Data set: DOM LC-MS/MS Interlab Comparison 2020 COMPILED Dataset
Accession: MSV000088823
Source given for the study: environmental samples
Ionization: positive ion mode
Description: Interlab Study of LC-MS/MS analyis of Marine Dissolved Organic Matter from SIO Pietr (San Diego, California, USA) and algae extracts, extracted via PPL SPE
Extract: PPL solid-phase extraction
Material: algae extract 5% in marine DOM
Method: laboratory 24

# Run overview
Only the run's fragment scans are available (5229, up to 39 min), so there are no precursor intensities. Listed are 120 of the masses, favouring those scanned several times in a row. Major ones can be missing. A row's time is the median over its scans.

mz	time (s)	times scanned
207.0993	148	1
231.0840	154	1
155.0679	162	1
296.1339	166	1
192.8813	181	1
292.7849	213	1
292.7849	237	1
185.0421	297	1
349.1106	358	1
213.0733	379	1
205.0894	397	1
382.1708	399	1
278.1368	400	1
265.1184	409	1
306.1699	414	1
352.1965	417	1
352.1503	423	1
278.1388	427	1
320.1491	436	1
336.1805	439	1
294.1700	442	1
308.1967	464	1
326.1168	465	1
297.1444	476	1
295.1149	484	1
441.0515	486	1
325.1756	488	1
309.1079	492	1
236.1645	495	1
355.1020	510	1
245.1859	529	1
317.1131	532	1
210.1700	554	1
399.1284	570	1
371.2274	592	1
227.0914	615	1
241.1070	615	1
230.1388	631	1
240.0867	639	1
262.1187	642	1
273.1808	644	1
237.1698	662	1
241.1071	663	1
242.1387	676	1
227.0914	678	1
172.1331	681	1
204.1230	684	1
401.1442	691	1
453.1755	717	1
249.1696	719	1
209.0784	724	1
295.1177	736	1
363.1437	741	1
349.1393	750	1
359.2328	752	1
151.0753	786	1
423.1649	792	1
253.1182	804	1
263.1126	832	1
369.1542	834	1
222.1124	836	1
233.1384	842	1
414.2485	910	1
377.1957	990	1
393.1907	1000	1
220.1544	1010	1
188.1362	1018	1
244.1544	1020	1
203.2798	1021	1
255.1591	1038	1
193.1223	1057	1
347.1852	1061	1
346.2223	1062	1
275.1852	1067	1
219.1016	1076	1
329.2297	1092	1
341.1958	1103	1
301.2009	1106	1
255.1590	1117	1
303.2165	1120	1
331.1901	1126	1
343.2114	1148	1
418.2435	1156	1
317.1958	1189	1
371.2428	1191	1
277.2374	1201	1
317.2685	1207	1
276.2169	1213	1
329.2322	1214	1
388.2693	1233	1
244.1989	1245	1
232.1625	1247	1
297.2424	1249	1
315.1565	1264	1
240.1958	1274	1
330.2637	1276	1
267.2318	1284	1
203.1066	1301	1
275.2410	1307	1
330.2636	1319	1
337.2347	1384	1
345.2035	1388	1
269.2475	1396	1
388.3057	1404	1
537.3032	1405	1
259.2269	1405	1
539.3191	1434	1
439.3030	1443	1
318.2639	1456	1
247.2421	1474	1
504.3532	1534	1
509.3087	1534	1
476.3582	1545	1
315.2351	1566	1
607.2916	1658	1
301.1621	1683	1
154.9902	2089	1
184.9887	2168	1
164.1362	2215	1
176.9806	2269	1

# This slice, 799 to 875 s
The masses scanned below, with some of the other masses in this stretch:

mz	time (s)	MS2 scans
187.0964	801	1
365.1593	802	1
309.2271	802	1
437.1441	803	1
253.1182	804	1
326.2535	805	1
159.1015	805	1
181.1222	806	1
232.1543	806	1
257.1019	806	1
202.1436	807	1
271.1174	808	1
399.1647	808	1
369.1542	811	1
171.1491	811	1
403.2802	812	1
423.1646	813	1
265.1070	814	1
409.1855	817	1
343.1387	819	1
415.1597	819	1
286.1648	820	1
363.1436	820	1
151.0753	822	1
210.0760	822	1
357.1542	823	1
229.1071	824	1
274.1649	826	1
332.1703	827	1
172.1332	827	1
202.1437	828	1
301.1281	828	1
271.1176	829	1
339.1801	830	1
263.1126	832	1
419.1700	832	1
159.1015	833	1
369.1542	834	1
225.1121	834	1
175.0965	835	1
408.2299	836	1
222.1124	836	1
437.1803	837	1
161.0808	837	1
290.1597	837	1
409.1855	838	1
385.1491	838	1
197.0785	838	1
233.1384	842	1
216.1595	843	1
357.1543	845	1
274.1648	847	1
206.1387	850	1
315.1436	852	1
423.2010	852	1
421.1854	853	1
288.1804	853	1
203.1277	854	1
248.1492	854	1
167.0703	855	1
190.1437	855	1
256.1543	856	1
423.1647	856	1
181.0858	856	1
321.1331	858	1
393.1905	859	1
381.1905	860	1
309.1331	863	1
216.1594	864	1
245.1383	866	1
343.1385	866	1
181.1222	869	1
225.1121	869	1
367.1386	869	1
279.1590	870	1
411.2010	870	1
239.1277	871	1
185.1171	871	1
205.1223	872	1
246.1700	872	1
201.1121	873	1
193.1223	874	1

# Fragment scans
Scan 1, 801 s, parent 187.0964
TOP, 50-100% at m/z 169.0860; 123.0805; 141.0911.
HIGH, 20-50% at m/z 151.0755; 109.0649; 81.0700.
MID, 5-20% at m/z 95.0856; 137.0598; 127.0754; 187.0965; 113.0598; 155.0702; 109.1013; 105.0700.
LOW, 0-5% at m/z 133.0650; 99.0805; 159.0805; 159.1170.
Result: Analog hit: Psilostachyin B | C=C1C(=O)OC2C1CCC(C)=C1CCC(=O)OC12C | [M+H]+ | delta -76.0313 | -C6H4. That gives C9H14O4 ([M+H]+). The link is tentative.
Peaks:
187.0965 C9H15O4+ precursor
169.0860 C9H13O3+ (loss of H2O)
155.0702 C8H11O3+ (loss of CH4O)
151.0755 C9H11O2+ (loss of 2 H2O)
141.0911 C8H13O2+ (loss of CH2O2)
133.0650 C9H9O+ (loss of 3 H2O)
127.0754 C7H11O2+ (loss of C2H4O2)
123.0805 C8H11O+ (loss of CH2O2 + H2O)
113.0598 C6H9O2+ (loss of C3H6O2)
109.0649 C7H9O+ (loss of C2H6O3)
105.0700 C8H9+
99.0805 C6H11O+ (loss of C3H4O3)
95.0856 C7H11+ (loss of C2H4O4)
81.0700 C6H9+ (loss of C3H6O4)

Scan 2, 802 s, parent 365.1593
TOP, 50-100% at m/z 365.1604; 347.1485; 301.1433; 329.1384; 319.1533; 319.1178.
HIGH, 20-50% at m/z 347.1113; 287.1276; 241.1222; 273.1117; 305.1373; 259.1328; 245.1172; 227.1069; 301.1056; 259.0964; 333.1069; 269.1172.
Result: Likely formula C19H24O7 ([M+H]+, ion C19H25O7+). Estimated probability 0.89.
Peaks:
365.1604 C19H25O7+ precursor
347.1485 C19H23O6+ (loss of H2O)
329.1384 C19H21O5+ (loss of 2 H2O)
319.1533 C18H23O5+ (loss of CH2O2)
319.1178 C17H19O6+ (loss of C2H6O)
301.1433 C18H21O4+ (loss of CH2O2 + H2O)
287.1276 C17H19O4+ (loss of C2H6O3)
273.1117 C16H17O4+ (loss of C3H8O3)
269.1172 C17H17O3+
259.1328 C16H19O3+ (loss of C3H6O4)
259.0964 C15H15O4+ (loss of C4H10O3)
245.1172 C15H17O3+ (loss of C4H8O4)
241.1222 C16H17O2+ (loss of C3H8O5)
227.1069 C15H15O2+ (loss of C4H10O5)

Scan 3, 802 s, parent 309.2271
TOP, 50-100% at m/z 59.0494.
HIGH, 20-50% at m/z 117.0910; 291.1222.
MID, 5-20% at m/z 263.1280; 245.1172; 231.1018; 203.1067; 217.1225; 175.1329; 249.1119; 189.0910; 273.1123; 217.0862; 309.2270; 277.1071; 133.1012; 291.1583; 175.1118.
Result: Likely formula C15H32O6 ([M+H]+, ion C15H33O6+). Estimated probability 0.95.
Peaks:
309.2270 C15H33O6+ precursor
175.1329 C9H19O3+ (loss of C6H14O3)
133.1012 C10H13+
117.0910 C6H13O2+ (loss of C9H20O4)
59.0494 C3H7O+

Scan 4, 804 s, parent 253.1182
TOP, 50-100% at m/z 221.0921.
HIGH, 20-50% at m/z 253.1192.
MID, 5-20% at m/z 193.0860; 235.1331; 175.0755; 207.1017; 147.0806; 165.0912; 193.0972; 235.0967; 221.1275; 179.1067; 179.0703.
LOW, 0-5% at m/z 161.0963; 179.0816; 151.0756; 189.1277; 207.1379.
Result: Likely formula C12H16N2O4 ([M+H]+, ion C12H17N2O4+). Estimated probability 0.97.
Peaks:
253.1192 C12H17N2O4+ precursor
221.0921 C11H13N2O3+ (loss of CH4O)
193.0972 C10H13N2O2+ (loss of C2H4O2)
193.0860 C11H13O3+ (loss of CH4N2O)
179.1067 C11H15O2+ (loss of CH2N2O2)
179.0816 C9H11N2O2+ (loss of C3H6O2)
179.0703 C10H11O3+ (loss of C2H6N2O)
175.0755 C11H11O2+ (loss of CH6N2O2)
165.0912 C10H13O2+ (loss of C2H4N2O2)
161.0963 C11H13O+ (loss of CH4N2O3)
151.0756 C9H11O2+ (loss of C3H6N2O2)
147.0806 C10H11O+ (loss of C2H6N2O3)

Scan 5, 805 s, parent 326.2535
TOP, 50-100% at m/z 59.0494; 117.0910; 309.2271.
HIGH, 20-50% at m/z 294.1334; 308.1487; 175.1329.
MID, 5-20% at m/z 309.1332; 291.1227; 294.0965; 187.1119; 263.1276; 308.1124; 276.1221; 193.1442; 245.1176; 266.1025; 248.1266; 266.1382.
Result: Comes out with scan 3, and together they fit one molecule, C15H32O6, as [M+H]+ there and [M+NH4]+ here. [M+NH4]+ of C15H32O6; probably PPG (5), CC(O)COC(C)COC(C)COC(C)COC(C)CO or a near isomer. Estimated probability 0.79. Class: Organooxygen compounds.
Peaks:
309.2271 C15H33O6+ (loss of NH3)
193.1442 C9H21O4+ (loss of C6H15NO2)
175.1329 C9H19O3+
117.0910 C6H13O2+
59.0494 C3H7O+
Chance of each structure for C15H32O6 [M+NH4]+:
PPG (5), CC(O)COC(C)COC(C)COC(C)COC(C)CO: 0.28
OCCCOCCCOCCCOCCCOCCCO: 0.09
other: 0.63

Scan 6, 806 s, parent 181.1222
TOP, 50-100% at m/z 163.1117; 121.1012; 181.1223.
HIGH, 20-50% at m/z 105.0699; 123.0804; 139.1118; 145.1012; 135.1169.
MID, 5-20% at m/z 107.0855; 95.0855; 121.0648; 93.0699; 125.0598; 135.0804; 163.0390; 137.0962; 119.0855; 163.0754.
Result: Composition C11H17O2+; not identified further. Estimated probability 1.00.
Peaks:
181.1223 C11H17O2+ precursor
163.1117 C11H15O+ (loss of H2O)
145.1012 C11H13+ (loss of 2 H2O)
139.1118 C9H15O+ (loss of C2H2O)
137.0962 C9H13O+ (loss of C2H4O)
135.1169 C10H15+ (loss of CH2O2)
135.0804 C9H11O+ (loss of C2H6O)
125.0598 C7H9O2+ (loss of C4H8)
123.0804 C8H11O+ (loss of C3H6O)
121.1012 C9H13+ (loss of C2H4O2)
121.0648 C8H9O+ (loss of C3H8O)
119.0855 C9H11+ (loss of C2H6O2)
107.0855 C8H11+ (loss of C3H6O2)
105.0699 C8H9+ (loss of C3H8O2)
95.0855 C7H11+ (loss of C4H6O2)
93.0699 C7H9+ (loss of C4H8O2)

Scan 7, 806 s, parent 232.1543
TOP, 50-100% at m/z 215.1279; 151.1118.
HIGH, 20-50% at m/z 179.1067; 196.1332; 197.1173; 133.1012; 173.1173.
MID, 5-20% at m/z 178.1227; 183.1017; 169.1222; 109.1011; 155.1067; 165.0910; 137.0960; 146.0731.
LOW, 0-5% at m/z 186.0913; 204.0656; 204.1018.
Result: Composition C11H22NO4+; not identified further. Estimated probability 1.00.
Peaks:
215.1279 C11H19O4+ (loss of NH3)
197.1173 C11H17O3+ (loss of H2O + NH3)
196.1332 C11H18NO2+ (loss of 2 H2O)
183.1017 C10H15O3+
179.1067 C11H15O2+ (loss of 2 H2O + NH3)
178.1227 C11H16NO+ (loss of 3 H2O)
173.1173 C9H17O3+ (loss of C2H5NO)
169.1222 C10H17O2+ (loss of CH5NO2)
165.0910 C10H13O2+
155.1067 C9H15O2+ (loss of C2H7NO2)
151.1118 C10H15O+
137.0960 C9H13O+
133.1012 C10H13+
109.1011 C8H13+ (loss of C3H9NO4)

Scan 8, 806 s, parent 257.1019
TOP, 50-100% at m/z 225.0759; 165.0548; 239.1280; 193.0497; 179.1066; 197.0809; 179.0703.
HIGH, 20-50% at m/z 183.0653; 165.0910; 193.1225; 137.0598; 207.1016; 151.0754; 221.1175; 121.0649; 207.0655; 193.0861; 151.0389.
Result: Likely formula C12H16O6 ([M+H]+, ion C12H17O6+). Estimated probability 0.93.
Peaks:
225.0759 C11H13O5+ (loss of CH4O)
207.0655 C11H11O4+
197.0809 C10H13O4+ (loss of C2H4O2)
193.0861 C11H13O3+ (loss of CH2O2 + H2O)
193.0497 C10H9O4+
183.0653 C9H11O4+ (loss of C3H6O2)
179.1066 C11H15O2+ (loss of CH2O4)
179.0703 C10H11O3+ (loss of C2H6O3)
165.0910 C10H13O2+ (loss of C2H4O4)
165.0548 C9H9O3+ (loss of C3H8O3)
151.0754 C9H11O2+ (loss of C3H6O4)
151.0389 C8H7O3+ (loss of C4H10O3)
137.0598 C8H9O2+ (loss of C4H8O4)
121.0649 C8H9O+ (loss of C4H8O5)

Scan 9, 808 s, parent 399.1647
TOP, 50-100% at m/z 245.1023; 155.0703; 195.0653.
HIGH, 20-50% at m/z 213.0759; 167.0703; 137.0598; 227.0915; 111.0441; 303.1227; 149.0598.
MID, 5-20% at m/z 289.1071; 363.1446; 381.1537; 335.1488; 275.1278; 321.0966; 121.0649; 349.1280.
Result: Likely formula C19H26O9 ([M+H]+, ion C19H27O9+). Estimated probability 0.95.
Peaks:
381.1537 C19H25O8+ (loss of H2O)
363.1446 C19H23O7+ (loss of 2 H2O)
349.1280 C18H21O7+
335.1488 C18H23O6+ (loss of CH2O2 + H2O)
321.0966 C16H17O7+
303.1227 C17H19O5+
289.1071 C16H17O5+
275.1278 C16H19O4+ (loss of C3H8O5)
245.1023 C11H17O6+ (loss of C8H10O3)
227.0915 C11H15O5+ (loss of C8H12O4)
213.0759 C10H13O5+ (loss of C9H14O4)
195.0653 C10H11O4+
167.0703 C9H11O3+
155.0703 C8H11O3+
149.0598 C9H9O2+
137.0598 C8H9O2+
121.0649 C8H9O+
111.0441 C6H7O2+

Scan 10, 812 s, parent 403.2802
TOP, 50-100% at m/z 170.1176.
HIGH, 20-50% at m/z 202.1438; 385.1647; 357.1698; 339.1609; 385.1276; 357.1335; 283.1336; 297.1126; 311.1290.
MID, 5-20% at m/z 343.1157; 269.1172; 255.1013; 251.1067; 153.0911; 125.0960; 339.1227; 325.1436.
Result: Fragments with one fitting formula: 170.1176 C9H16NO2+, 153.0911 C9H13O2+, 125.0960 C8H13O+. No formula scored well. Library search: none.

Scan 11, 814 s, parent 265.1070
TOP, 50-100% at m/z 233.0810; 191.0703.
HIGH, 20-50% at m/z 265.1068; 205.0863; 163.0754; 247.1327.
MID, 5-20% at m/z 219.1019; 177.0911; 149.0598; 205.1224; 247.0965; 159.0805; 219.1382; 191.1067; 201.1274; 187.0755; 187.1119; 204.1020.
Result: Composition C14H17O5+; not identified further. Estimated probability 1.00.
Peaks:
265.1068 C14H17O5+ precursor
247.0965 C14H15O4+ (loss of H2O)
233.0810 C13H13O4+ (loss of CH4O)
219.1019 C13H15O3+ (loss of CH2O2)
205.0863 C12H13O3+ (loss of C2H4O2)
191.1067 C12H15O2+ (loss of C2H2O3)
191.0703 C11H11O3+ (loss of C3H6O2)
187.1119 C13H15O+ (loss of CH2O4)
187.0755 C12H11O2+ (loss of C2H6O3)
177.0911 C11H13O2+ (loss of C3H4O3)
163.0754 C10H11O2+ (loss of C4H6O3)
159.0805 C11H11O+ (loss of C3H6O4)
149.0598 C9H9O2+ (loss of C5H8O3)

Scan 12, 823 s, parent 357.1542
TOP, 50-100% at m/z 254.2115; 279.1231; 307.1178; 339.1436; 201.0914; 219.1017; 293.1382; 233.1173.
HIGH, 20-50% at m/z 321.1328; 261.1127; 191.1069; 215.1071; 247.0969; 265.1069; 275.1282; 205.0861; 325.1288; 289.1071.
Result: Likely formula C17H24O8 ([M+H]+, ion C17H25O8+). Estimated probability 0.95.
Peaks:
339.1436 C17H23O7+ (loss of H2O)
325.1288 C16H21O7+ (loss of CH4O)
321.1328 C17H21O6+ (loss of 2 H2O)
307.1178 C16H19O6+
293.1382 C16H21O5+ (loss of CH2O2 + H2O)
289.1071 C16H17O5+
279.1231 C15H19O5+ (loss of C2H6O3)
275.1282 C16H19O4+
265.1069 C14H17O5+ (loss of C3H8O3)
261.1127 C15H17O4+
247.0969 C14H15O4+
233.1173 C14H17O3+ (loss of C3H8O5)
219.1017 C13H15O3+ (loss of C4H10O5)
215.1071 C14H15O2+
205.0861 C12H13O3+ (loss of C5H12O5)
191.1069 C12H15O2+ (loss of C5H10O6)

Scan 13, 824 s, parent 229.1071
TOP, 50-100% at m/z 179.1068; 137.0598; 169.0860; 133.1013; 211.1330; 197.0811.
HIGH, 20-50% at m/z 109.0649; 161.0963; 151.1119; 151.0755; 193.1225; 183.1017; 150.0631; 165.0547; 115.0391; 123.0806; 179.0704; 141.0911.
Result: Likely formula C11H16O5 ([M+H]+, ion C11H17O5+). Estimated probability 0.88.
Peaks:
197.0811 C10H13O4+ (loss of CH4O)
183.1017 C10H15O3+ (loss of CH2O2)
179.0704 C10H11O3+
169.0860 C9H13O3+ (loss of C2H4O2)
165.0547 C9H9O3+
151.1119 C10H15O+ (loss of CH2O4)
151.0755 C9H11O2+ (loss of C2H6O3)
141.0911 C8H13O2+ (loss of C3H4O3)
137.0598 C8H9O2+ (loss of C3H8O3)
133.1013 C10H13+ (loss of CH4O5)
123.0806 C8H11O+ (loss of C3H6O4)
115.0391 C5H7O3+ (loss of C6H10O2)
109.0649 C7H9O+ (loss of C4H8O4)

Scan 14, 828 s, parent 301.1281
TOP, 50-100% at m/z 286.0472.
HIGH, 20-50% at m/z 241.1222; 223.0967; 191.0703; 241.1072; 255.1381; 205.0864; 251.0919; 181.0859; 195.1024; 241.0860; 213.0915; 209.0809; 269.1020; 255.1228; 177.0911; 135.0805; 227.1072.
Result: Best ion formula, uncertain: C14H21O7+. This ion alone may not settle the call. Estimated probability 0.69.
Peaks:
269.1020 C13H17O6+ (loss of CH4O)
255.1228 C13H19O5+ (loss of CH2O2)
251.0919 C13H15O5+
241.1072 C12H17O5+ (loss of C2H4O2)
223.0967 C12H15O4+ (loss of C2H6O3)
209.0809 C11H13O4+ (loss of C3H8O3)
205.0864 C12H13O3+
195.1024 C11H15O3+ (loss of C3H6O4)
191.0703 C11H11O3+
181.0859 C10H13O3+ (loss of C4H8O4)
177.0911 C11H13O2+ (loss of C3H8O5)
135.0805 C9H11O+ (loss of C5H10O6)

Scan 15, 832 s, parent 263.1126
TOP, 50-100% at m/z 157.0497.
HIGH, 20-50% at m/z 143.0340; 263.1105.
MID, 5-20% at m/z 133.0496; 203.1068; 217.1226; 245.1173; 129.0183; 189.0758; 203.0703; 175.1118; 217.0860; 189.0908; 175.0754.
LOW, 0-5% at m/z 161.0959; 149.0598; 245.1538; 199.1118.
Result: Likely formula C11H18O7 ([M+H]+, ion C11H19O7+). Estimated probability 1.00. Class: Carboxylic acids and derivatives.
Peaks:
263.1105 C11H19O7+ precursor
189.0758 C8H13O5+ (loss of C3H6O2)
157.0497 C7H9O4+ (loss of C4H10O3)
149.0598 C9H9O2+
143.0340 C6H7O4+ (loss of C5H12O3)
133.0496 C5H9O4+ (loss of C6H10O3)
129.0183 C5H5O4+ (loss of C6H14O3)

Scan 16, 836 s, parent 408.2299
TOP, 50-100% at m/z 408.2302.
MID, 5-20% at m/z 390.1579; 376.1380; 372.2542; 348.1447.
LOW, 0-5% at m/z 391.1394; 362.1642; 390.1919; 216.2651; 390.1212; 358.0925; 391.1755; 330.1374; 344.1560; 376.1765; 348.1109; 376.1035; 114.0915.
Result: Precursor loses HCl to 372.2542. Fragments with one fitting formula: 114.0915 C6H12NO+. No formula scored well. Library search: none.

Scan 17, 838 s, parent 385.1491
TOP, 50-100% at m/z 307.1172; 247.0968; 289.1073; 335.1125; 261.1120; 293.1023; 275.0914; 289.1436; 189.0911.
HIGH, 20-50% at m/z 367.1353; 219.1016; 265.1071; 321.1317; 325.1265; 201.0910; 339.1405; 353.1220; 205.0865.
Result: Likely formula C18H24O9 ([M+H]+, ion C18H25O9+). Estimated probability 0.96.
Peaks:
335.1125 C17H19O7+
307.1172 C16H19O6+ (loss of C2H6O3)
293.1023 C15H17O6+ (loss of C3H8O3)
289.1436 C17H21O4+ (loss of CH4O5)
289.1073 C16H17O5+
275.0914 C15H15O5+
265.1071 C14H17O5+ (loss of C4H8O4)
261.1120 C15H17O4+ (loss of C3H8O5)
247.0968 C14H15O4+ (loss of C4H10O5)
219.1016 C13H15O3+ (loss of C5H10O6)
205.0865 C12H13O3+ (loss of C6H12O6)
201.0910 C13H13O2+ (loss of C5H12O7)
189.0911 C12H13O2+ (loss of C6H12O7)

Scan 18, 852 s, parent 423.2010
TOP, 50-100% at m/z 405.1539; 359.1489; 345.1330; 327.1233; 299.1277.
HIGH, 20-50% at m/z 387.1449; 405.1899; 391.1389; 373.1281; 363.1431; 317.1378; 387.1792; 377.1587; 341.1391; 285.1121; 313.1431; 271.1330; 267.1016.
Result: Likely formula C22H30O8 ([M+H]+, ion C22H31O8+). Estimated probability 0.91.
Peaks:
405.1899 C22H29O7+ (loss of H2O)
377.1587 C20H25O7+ (loss of C2H6O)
363.1431 C19H23O7+ (loss of C3H8O)
359.1489 C20H23O6+
345.1330 C19H21O6+
341.1391 C20H21O5+
327.1233 C19H19O5+
317.1378 C18H21O5+ (loss of C4H10O3)
313.1431 C19H21O4+
271.1330 C17H19O3+ (loss of C5H12O5)

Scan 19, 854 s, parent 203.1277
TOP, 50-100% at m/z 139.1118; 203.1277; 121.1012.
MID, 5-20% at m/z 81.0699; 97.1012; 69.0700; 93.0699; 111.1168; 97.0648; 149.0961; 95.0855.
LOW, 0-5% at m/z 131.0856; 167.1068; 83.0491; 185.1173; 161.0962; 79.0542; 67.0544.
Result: Neutral formula C10H18O4 ([M+H]+); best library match Sebacic acid, SMILES O=C(O)CCCCCCCCC(=O)O. Class: Lipids and lipid-like molecules / Fatty Acyls.
Peaks:
203.1277 C10H19O4+ precursor
149.0961 C10H13O+ (loss of 3 H2O)
139.1118 C9H15O+ (loss of CH2O2 + H2O)
131.0856 C10H11+
121.1012 C9H13+
111.1168 C8H15+ (loss of C2H4O4)
97.1012 C7H13+ (loss of C3H6O4)
97.0648 C6H9O+ (loss of C4H10O3)
95.0855 C7H11+ (loss of C3H8O4)
93.0699 C7H9+
83.0491 C5H7O+ (loss of C5H12O3)
81.0699 C6H9+ (loss of C4H10O4)
79.0542 C6H7+
69.0700 C5H9+ (loss of C5H10O4)
67.0544 C5H7+ (loss of C5H12O4)

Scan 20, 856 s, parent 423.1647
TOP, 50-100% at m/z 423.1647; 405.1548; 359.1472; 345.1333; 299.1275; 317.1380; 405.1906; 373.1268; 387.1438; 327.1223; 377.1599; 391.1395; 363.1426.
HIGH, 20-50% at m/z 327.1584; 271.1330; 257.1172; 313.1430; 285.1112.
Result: Likely formula C21H26O9 ([M+H]+, ion C21H27O9+). Estimated probability 0.85.
Peaks:
423.1647 C21H27O9+ precursor
405.1548 C21H25O8+ (loss of H2O)
391.1395 C20H23O8+ (loss of CH4O)
387.1438 C21H23O7+ (loss of 2 H2O)
377.1599 C20H25O7+ (loss of CH2O2)
345.1333 C19H21O6+ (loss of C2H6O3)
327.1584 C20H23O4+ (loss of CH4O5)
327.1223 C19H19O5+
317.1380 C18H21O5+ (loss of C3H6O4)
313.1430 C19H21O4+ (loss of C2H6O5)
299.1275 C18H19O4+ (loss of C3H8O5)
271.1330 C17H19O3+ (loss of C4H8O6)
257.1172 C16H17O3+ (loss of C5H10O6)

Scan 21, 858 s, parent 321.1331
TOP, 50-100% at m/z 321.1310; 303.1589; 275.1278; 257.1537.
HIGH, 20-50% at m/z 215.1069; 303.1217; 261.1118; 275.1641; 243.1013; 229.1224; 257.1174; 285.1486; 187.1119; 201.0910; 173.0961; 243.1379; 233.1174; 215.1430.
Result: Precursor loses H2O to 303.1217, CH2O2 to 275.1278, C2H4O2 to 261.1118, CH2O2 + H2O to 257.1174. No formula scored well. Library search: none.

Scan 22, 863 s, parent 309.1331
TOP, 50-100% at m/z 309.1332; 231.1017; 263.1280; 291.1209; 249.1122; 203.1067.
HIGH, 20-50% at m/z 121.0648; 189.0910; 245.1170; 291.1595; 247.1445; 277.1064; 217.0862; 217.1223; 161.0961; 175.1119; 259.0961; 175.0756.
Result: Likely formula C16H20O6 ([M+H]+, ion C16H21O6+). Estimated probability 0.82.
Peaks:
309.1332 C16H21O6+ precursor
277.1064 C15H17O5+ (loss of CH4O)
263.1280 C15H19O4+ (loss of CH2O2)
259.0961 C15H15O4+
249.1122 C14H17O4+ (loss of C2H4O2)
245.1170 C15H17O3+ (loss of CH2O2 + H2O)
231.1017 C14H15O3+ (loss of C2H6O3)
217.1223 C14H17O2+ (loss of C2H4O4)
217.0862 C13H13O3+ (loss of C3H8O3)
203.1067 C13H15O2+ (loss of C3H6O4)
189.0910 C12H13O2+ (loss of C4H8O4)
175.1119 C12H15O+ (loss of C4H6O5)
175.0756 C11H11O2+ (loss of C5H10O4)
161.0961 C11H13O+ (loss of C5H8O5)
121.0648 C8H9O+ (loss of C8H12O5)

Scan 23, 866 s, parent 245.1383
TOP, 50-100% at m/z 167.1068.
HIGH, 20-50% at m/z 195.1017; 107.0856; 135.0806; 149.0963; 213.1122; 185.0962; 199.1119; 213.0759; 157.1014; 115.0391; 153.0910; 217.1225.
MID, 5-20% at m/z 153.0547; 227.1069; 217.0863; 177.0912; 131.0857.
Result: Likely formula C12H20O5 ([M+H]+, ion C12H21O5+). Estimated probability 0.86.
Peaks:
213.1122 C11H17O4+ (loss of CH4O)
195.1017 C11H15O3+
177.0912 C11H13O2+
167.1068 C10H15O2+ (loss of C2H6O3)
153.0910 C9H13O2+ (loss of C3H8O3)
149.0963 C10H13O+
135.0806 C9H11O+
131.0857 C10H11+
115.0391 C5H7O3+ (loss of C7H14O2)
107.0856 C8H11+ (loss of C4H10O5)

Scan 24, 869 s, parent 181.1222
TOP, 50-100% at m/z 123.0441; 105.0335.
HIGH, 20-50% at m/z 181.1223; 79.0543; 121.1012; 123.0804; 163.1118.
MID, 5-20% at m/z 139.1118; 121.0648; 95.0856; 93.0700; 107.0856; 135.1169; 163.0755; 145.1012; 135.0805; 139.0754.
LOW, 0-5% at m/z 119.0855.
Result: Composition C11H17O2+; not identified further. Estimated probability 1.00.
Peaks:
181.1223 C11H17O2+ precursor
163.1118 C11H15O+ (loss of H2O)
145.1012 C11H13+ (loss of 2 H2O)
139.1118 C9H15O+ (loss of C2H2O)
139.0754 C8H11O2+ (loss of C3H6)
135.1169 C10H15+ (loss of CH2O2)
135.0805 C9H11O+ (loss of C2H6O)
123.0804 C8H11O+ (loss of C3H6O)
123.0441 C7H7O2+ (loss of C4H10)
121.1012 C9H13+ (loss of C2H4O2)
121.0648 C8H9O+ (loss of C3H8O)
119.0855 C9H11+ (loss of C2H6O2)
107.0856 C8H11+ (loss of C3H6O2)
95.0856 C7H11+ (loss of C4H6O2)
93.0700 C7H9+ (loss of C4H8O2)
79.0543 C6H7+ (loss of C5H10O2)

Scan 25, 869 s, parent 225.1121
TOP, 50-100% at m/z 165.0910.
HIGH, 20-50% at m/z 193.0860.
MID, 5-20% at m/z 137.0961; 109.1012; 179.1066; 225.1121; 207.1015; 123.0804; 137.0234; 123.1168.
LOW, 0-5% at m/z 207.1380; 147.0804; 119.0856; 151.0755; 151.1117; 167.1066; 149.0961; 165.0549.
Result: Composition C12H17O4+; not identified further. Estimated probability 1.00.
Peaks:
225.1121 C12H17O4+ precursor
207.1015 C12H15O3+ (loss of H2O)
193.0860 C11H13O3+ (loss of CH4O)
179.1066 C11H15O2+ (loss of CH2O2)
165.0910 C10H13O2+ (loss of C2H4O2)
137.0961 C9H13O+ (loss of C3H4O3)
137.0234 C7H5O3+ (loss of C5H12O)
123.1168 C9H15+ (loss of C3H2O4)
123.0804 C8H11O+ (loss of C4H6O3)
109.1012 C8H13+ (loss of C4H4O4)

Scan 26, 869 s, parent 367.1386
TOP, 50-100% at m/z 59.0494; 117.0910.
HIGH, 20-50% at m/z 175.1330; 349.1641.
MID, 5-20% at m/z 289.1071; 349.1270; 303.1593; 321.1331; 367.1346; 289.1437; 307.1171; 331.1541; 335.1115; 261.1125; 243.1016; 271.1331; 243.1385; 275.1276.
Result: Composition C18H23O8+; not identified further. Estimated probability 0.99.
Peaks:
367.1346 C18H23O8+ precursor
321.1331 C17H21O6+ (loss of CH2O2)
307.1171 C16H19O6+ (loss of C2H4O2)
289.1437 C17H21O4+ (loss of CH2O4)
289.1071 C16H17O5+ (loss of C2H6O3)
275.1276 C16H19O4+ (loss of C2H4O4)
271.1331 C17H19O3+ (loss of CH4O5)
261.1125 C15H17O4+ (loss of C3H6O4)
243.1385 C16H19O2+ (loss of C2H4O6)
243.1016 C15H15O3+ (loss of C3H8O5)
117.0910 C6H13O2+
59.0494 C3H7O+

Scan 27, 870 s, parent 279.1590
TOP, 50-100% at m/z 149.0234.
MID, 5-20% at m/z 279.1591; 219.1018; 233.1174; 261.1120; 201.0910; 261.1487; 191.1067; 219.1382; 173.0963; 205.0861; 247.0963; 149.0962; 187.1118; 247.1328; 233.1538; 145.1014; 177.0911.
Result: Likely formula C16H22O4 ([M+H]+, ion C16H23O4+). Estimated probability 0.98. Class: Benzene and substituted derivatives.
Peaks:
279.1591 C16H23O4+ precursor
261.1487 C16H21O3+ (loss of H2O)
247.1328 C15H19O3+ (loss of CH4O)
233.1538 C15H21O2+ (loss of CH2O2)
233.1174 C14H17O3+ (loss of C2H6O)
219.1382 C14H19O2+ (loss of C2H4O2)
219.1018 C13H15O3+ (loss of C3H8O)
205.0861 C12H13O3+ (loss of C4H10O)
201.0910 C13H13O2+
191.1067 C12H15O2+ (loss of C4H8O2)
187.1118 C13H15O+ (loss of C3H8O3)
177.0911 C11H13O2+ (loss of C5H10O2)
173.0963 C12H13O+ (loss of C4H10O3)
149.0962 C10H13O+ (loss of C6H10O3)
149.0234 C8H5O3+ (loss of C8H18O)
145.1014 C11H13+ (loss of C5H10O4)

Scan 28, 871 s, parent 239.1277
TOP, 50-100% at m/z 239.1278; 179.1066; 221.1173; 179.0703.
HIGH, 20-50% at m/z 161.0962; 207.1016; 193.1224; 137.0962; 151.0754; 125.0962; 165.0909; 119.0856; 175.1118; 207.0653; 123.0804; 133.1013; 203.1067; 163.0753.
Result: Composition C13H19O4+; not identified further. Estimated probability 1.00.
Peaks:
239.1278 C13H19O4+ precursor
221.1173 C13H17O3+ (loss of H2O)
207.1016 C12H15O3+ (loss of CH4O)
203.1067 C13H15O2+ (loss of 2 H2O)
193.1224 C12H17O2+ (loss of CH2O2)
179.1066 C11H15O2+ (loss of C2H4O2)
179.0703 C10H11O3+ (loss of C3H8O)
175.1118 C12H15O+ (loss of CH2O2 + H2O)
165.0909 C10H13O2+ (loss of C3H6O2)
163.0753 C10H11O2+ (loss of C3H8O2)
161.0962 C11H13O+ (loss of C2H6O3)
151.0754 C9H11O2+ (loss of C4H8O2)
137.0962 C9H13O+ (loss of C4H6O3)
133.1013 C10H13+ (loss of C3H6O4)
125.0962 C8H13O+ (loss of C5H6O3)
123.0804 C8H11O+ (loss of C5H8O3)
119.0856 C9H11+ (loss of C4H8O4)

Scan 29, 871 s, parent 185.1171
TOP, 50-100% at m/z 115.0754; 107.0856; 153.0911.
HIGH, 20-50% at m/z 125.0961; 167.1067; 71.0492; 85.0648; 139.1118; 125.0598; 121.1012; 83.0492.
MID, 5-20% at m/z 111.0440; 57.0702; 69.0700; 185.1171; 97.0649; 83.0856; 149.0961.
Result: Likely formula C10H16O3 ([M+H]+, ion C10H17O3+). Estimated probability 0.82.
Peaks:
185.1171 C10H17O3+ precursor
167.1067 C10H15O2+ (loss of H2O)
153.0911 C9H13O2+ (loss of CH4O)
149.0961 C10H13O+ (loss of 2 H2O)
139.1118 C9H15O+ (loss of CH2O2)
125.0961 C8H13O+ (loss of C2H4O2)
125.0598 C7H9O2+ (loss of C3H8O)
121.1012 C9H13+ (loss of CH2O2 + H2O)
115.0754 C6H11O2+ (loss of C4H6O)
111.0440 C6H7O2+ (loss of C4H10O)
107.0856 C8H11+ (loss of C2H6O3)
97.0649 C6H9O+ (loss of C4H8O2)
85.0648 C5H9O+ (loss of C5H8O2)
83.0856 C6H11+ (loss of C4H6O3)
83.0492 C5H7O+ (loss of C5H10O2)
71.0492 C4H7O+ (loss of C6H10O2)
69.0700 C5H9+ (loss of C5H8O3)
57.0702 C4H9+ (loss of C6H8O3)

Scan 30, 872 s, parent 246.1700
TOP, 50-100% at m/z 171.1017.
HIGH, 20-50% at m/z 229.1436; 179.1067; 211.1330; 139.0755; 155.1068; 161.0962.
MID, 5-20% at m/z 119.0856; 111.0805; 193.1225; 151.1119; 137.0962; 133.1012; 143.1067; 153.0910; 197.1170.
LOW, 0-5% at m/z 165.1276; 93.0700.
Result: Composition C12H24NO4+; not identified further. Estimated probability 1.00.
Peaks:
229.1436 C12H21O4+ (loss of NH3)
211.1330 C12H19O3+ (loss of H2O + NH3)
197.1170 C11H17O3+
193.1225 C12H17O2+ (loss of 2 H2O + NH3)
179.1067 C11H15O2+
171.1017 C9H15O3+ (loss of C3H9NO)
165.1276 C11H17O+
161.0962 C11H13O+
155.1068 C9H15O2+ (loss of C3H9NO2)
153.0910 C9H13O2+
151.1119 C10H15O+
143.1067 C8H15O2+ (loss of C4H9NO2)
137.0962 C9H13O+
133.1012 C10H13+
119.0856 C9H11+
111.0805 C7H11O+ (loss of C5H13NO3)
93.0700 C7H9+

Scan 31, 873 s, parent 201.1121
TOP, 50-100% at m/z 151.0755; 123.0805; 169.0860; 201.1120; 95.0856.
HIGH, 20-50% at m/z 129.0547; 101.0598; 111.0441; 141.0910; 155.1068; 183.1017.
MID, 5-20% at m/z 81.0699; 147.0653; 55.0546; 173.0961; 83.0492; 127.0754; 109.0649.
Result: Composition C10H17O4+; not identified further. Estimated probability 1.00.
Peaks:
201.1120 C10H17O4+ precursor
183.1017 C10H15O3+ (loss of H2O)
169.0860 C9H13O3+ (loss of CH4O)
155.1068 C9H15O2+ (loss of CH2O2)
151.0755 C9H11O2+
147.0653 C6H11O4+ (loss of C4H6)
141.0910 C8H13O2+ (loss of C2H4O2)
129.0547 C6H9O3+ (loss of C4H8O)
127.0754 C7H11O2+ (loss of C3H6O2)
123.0805 C8H11O+ (loss of C2H6O3)
111.0441 C6H7O2+ (loss of C4H10O2)
109.0649 C7H9O+ (loss of C3H8O3)
101.0598 C5H9O2+ (loss of C5H8O2)
95.0856 C7H11+ (loss of C3H6O4)
83.0492 C5H7O+ (loss of C5H10O3)
81.0699 C6H9+ (loss of C4H8O4)
55.0546 C4H7+ (loss of C6H10O4)

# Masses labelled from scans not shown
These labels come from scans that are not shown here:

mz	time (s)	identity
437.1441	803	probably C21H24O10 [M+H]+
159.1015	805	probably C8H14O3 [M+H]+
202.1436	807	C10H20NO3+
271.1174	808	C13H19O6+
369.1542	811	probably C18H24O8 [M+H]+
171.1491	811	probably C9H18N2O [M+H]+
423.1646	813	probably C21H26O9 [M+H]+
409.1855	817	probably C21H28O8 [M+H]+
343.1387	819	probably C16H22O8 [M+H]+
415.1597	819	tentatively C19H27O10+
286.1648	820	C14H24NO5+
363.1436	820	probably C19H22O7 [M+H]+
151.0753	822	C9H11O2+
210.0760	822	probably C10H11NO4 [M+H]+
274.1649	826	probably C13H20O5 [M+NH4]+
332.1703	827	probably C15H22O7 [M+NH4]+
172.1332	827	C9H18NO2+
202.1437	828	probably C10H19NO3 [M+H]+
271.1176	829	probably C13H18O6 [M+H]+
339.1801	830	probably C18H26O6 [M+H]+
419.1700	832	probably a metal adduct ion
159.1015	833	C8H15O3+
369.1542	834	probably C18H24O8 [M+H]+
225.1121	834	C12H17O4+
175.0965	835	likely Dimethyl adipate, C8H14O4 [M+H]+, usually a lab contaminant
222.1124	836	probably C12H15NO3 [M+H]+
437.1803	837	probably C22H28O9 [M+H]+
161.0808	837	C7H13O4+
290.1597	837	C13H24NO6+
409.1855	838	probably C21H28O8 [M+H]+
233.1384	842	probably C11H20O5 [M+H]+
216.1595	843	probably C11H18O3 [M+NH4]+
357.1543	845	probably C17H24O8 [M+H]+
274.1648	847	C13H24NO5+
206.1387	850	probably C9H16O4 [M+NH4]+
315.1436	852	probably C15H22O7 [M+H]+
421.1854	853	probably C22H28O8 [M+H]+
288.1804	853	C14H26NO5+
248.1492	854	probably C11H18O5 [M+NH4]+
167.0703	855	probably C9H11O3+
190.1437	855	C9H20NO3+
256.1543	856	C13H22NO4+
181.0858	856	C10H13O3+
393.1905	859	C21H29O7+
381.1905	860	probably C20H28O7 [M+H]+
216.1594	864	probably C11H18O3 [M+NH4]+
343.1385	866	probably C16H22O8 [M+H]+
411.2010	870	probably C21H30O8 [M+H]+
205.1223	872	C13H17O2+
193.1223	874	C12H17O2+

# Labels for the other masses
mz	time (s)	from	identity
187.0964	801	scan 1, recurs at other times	probably C9H14O4 [M+H]+ (perhaps background, or a peak's tail)
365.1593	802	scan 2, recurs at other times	probably C19H24O7 [M+H]+ (perhaps background, or a peak's tail)
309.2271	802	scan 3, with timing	probably [M+H]+ of the molecule that gives 326.2535 (likely PPG (5) or an isomer), usually a lab contaminant
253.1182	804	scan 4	probably C12H16N2O4 [M+H]+
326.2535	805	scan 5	likely PPG (5) or an isomer, C15H32O6 [M+NH4]+, usually a lab contaminant
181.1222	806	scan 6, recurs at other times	C11H17O2+ (perhaps background, or a peak's tail)
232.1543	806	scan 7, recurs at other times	C11H22NO4+ (perhaps background, or a peak's tail)
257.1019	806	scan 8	probably C12H16O6 [M+H]+
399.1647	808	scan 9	probably C19H26O9 [M+H]+
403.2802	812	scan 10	unlabelled
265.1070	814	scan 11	C14H17O5+
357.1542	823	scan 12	probably C17H24O8 [M+H]+
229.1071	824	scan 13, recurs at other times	probably C11H16O5 [M+H]+ (perhaps background, or a peak's tail)
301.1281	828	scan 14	tentatively C14H21O7+
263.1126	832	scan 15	probably C11H18O7 [M+H]+
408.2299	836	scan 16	unlabelled
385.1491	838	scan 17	probably C18H24O9 [M+H]+
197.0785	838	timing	probably [M+Na]+ of the molecule that gives 175.0965 (likely Dimethyl adipate), usually a lab contaminant
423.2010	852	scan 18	probably C22H30O8 [M+H]+
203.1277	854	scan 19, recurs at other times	putatively Sebacic acid, C10H18O4 [M+H]+ (perhaps background, or a peak's tail)
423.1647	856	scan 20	probably C21H26O9 [M+H]+
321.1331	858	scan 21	unlabelled
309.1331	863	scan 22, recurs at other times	probably C16H20O6 [M+H]+ (perhaps background, or a peak's tail)
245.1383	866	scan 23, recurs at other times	probably C12H20O5 [M+H]+ (perhaps background, or a peak's tail)
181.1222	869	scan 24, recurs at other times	C11H17O2+ (perhaps background, or a peak's tail)
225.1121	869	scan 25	C12H17O4+
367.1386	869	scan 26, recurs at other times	C18H23O8+ (perhaps background, or a peak's tail)
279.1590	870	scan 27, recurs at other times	probably C16H22O4 [M+H]+ (perhaps background, or a peak's tail)
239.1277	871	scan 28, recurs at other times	C13H19O4+ (perhaps background, or a peak's tail)
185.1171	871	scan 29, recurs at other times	probably C10H16O3 [M+H]+ (perhaps background, or a peak's tail)
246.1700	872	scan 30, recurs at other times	C12H24NO4+ (perhaps background, or a peak's tail)
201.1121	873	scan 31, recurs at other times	C10H17O4+ (perhaps background, or a peak's tail)

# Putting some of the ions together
- At 805 s, 2 masses probably come from one molecule, likely PPG (5) or an isomer (C15H32O6), usually a lab contaminant: 326.2535 [M+NH4]+ and 309.2271 [M+H]+.
- At 835 s, 2 masses probably come from one molecule, likely Dimethyl adipate (C8H14O4), usually a lab contaminant: 175.0965 [M+H]+ and 197.0785 [M+Na]+.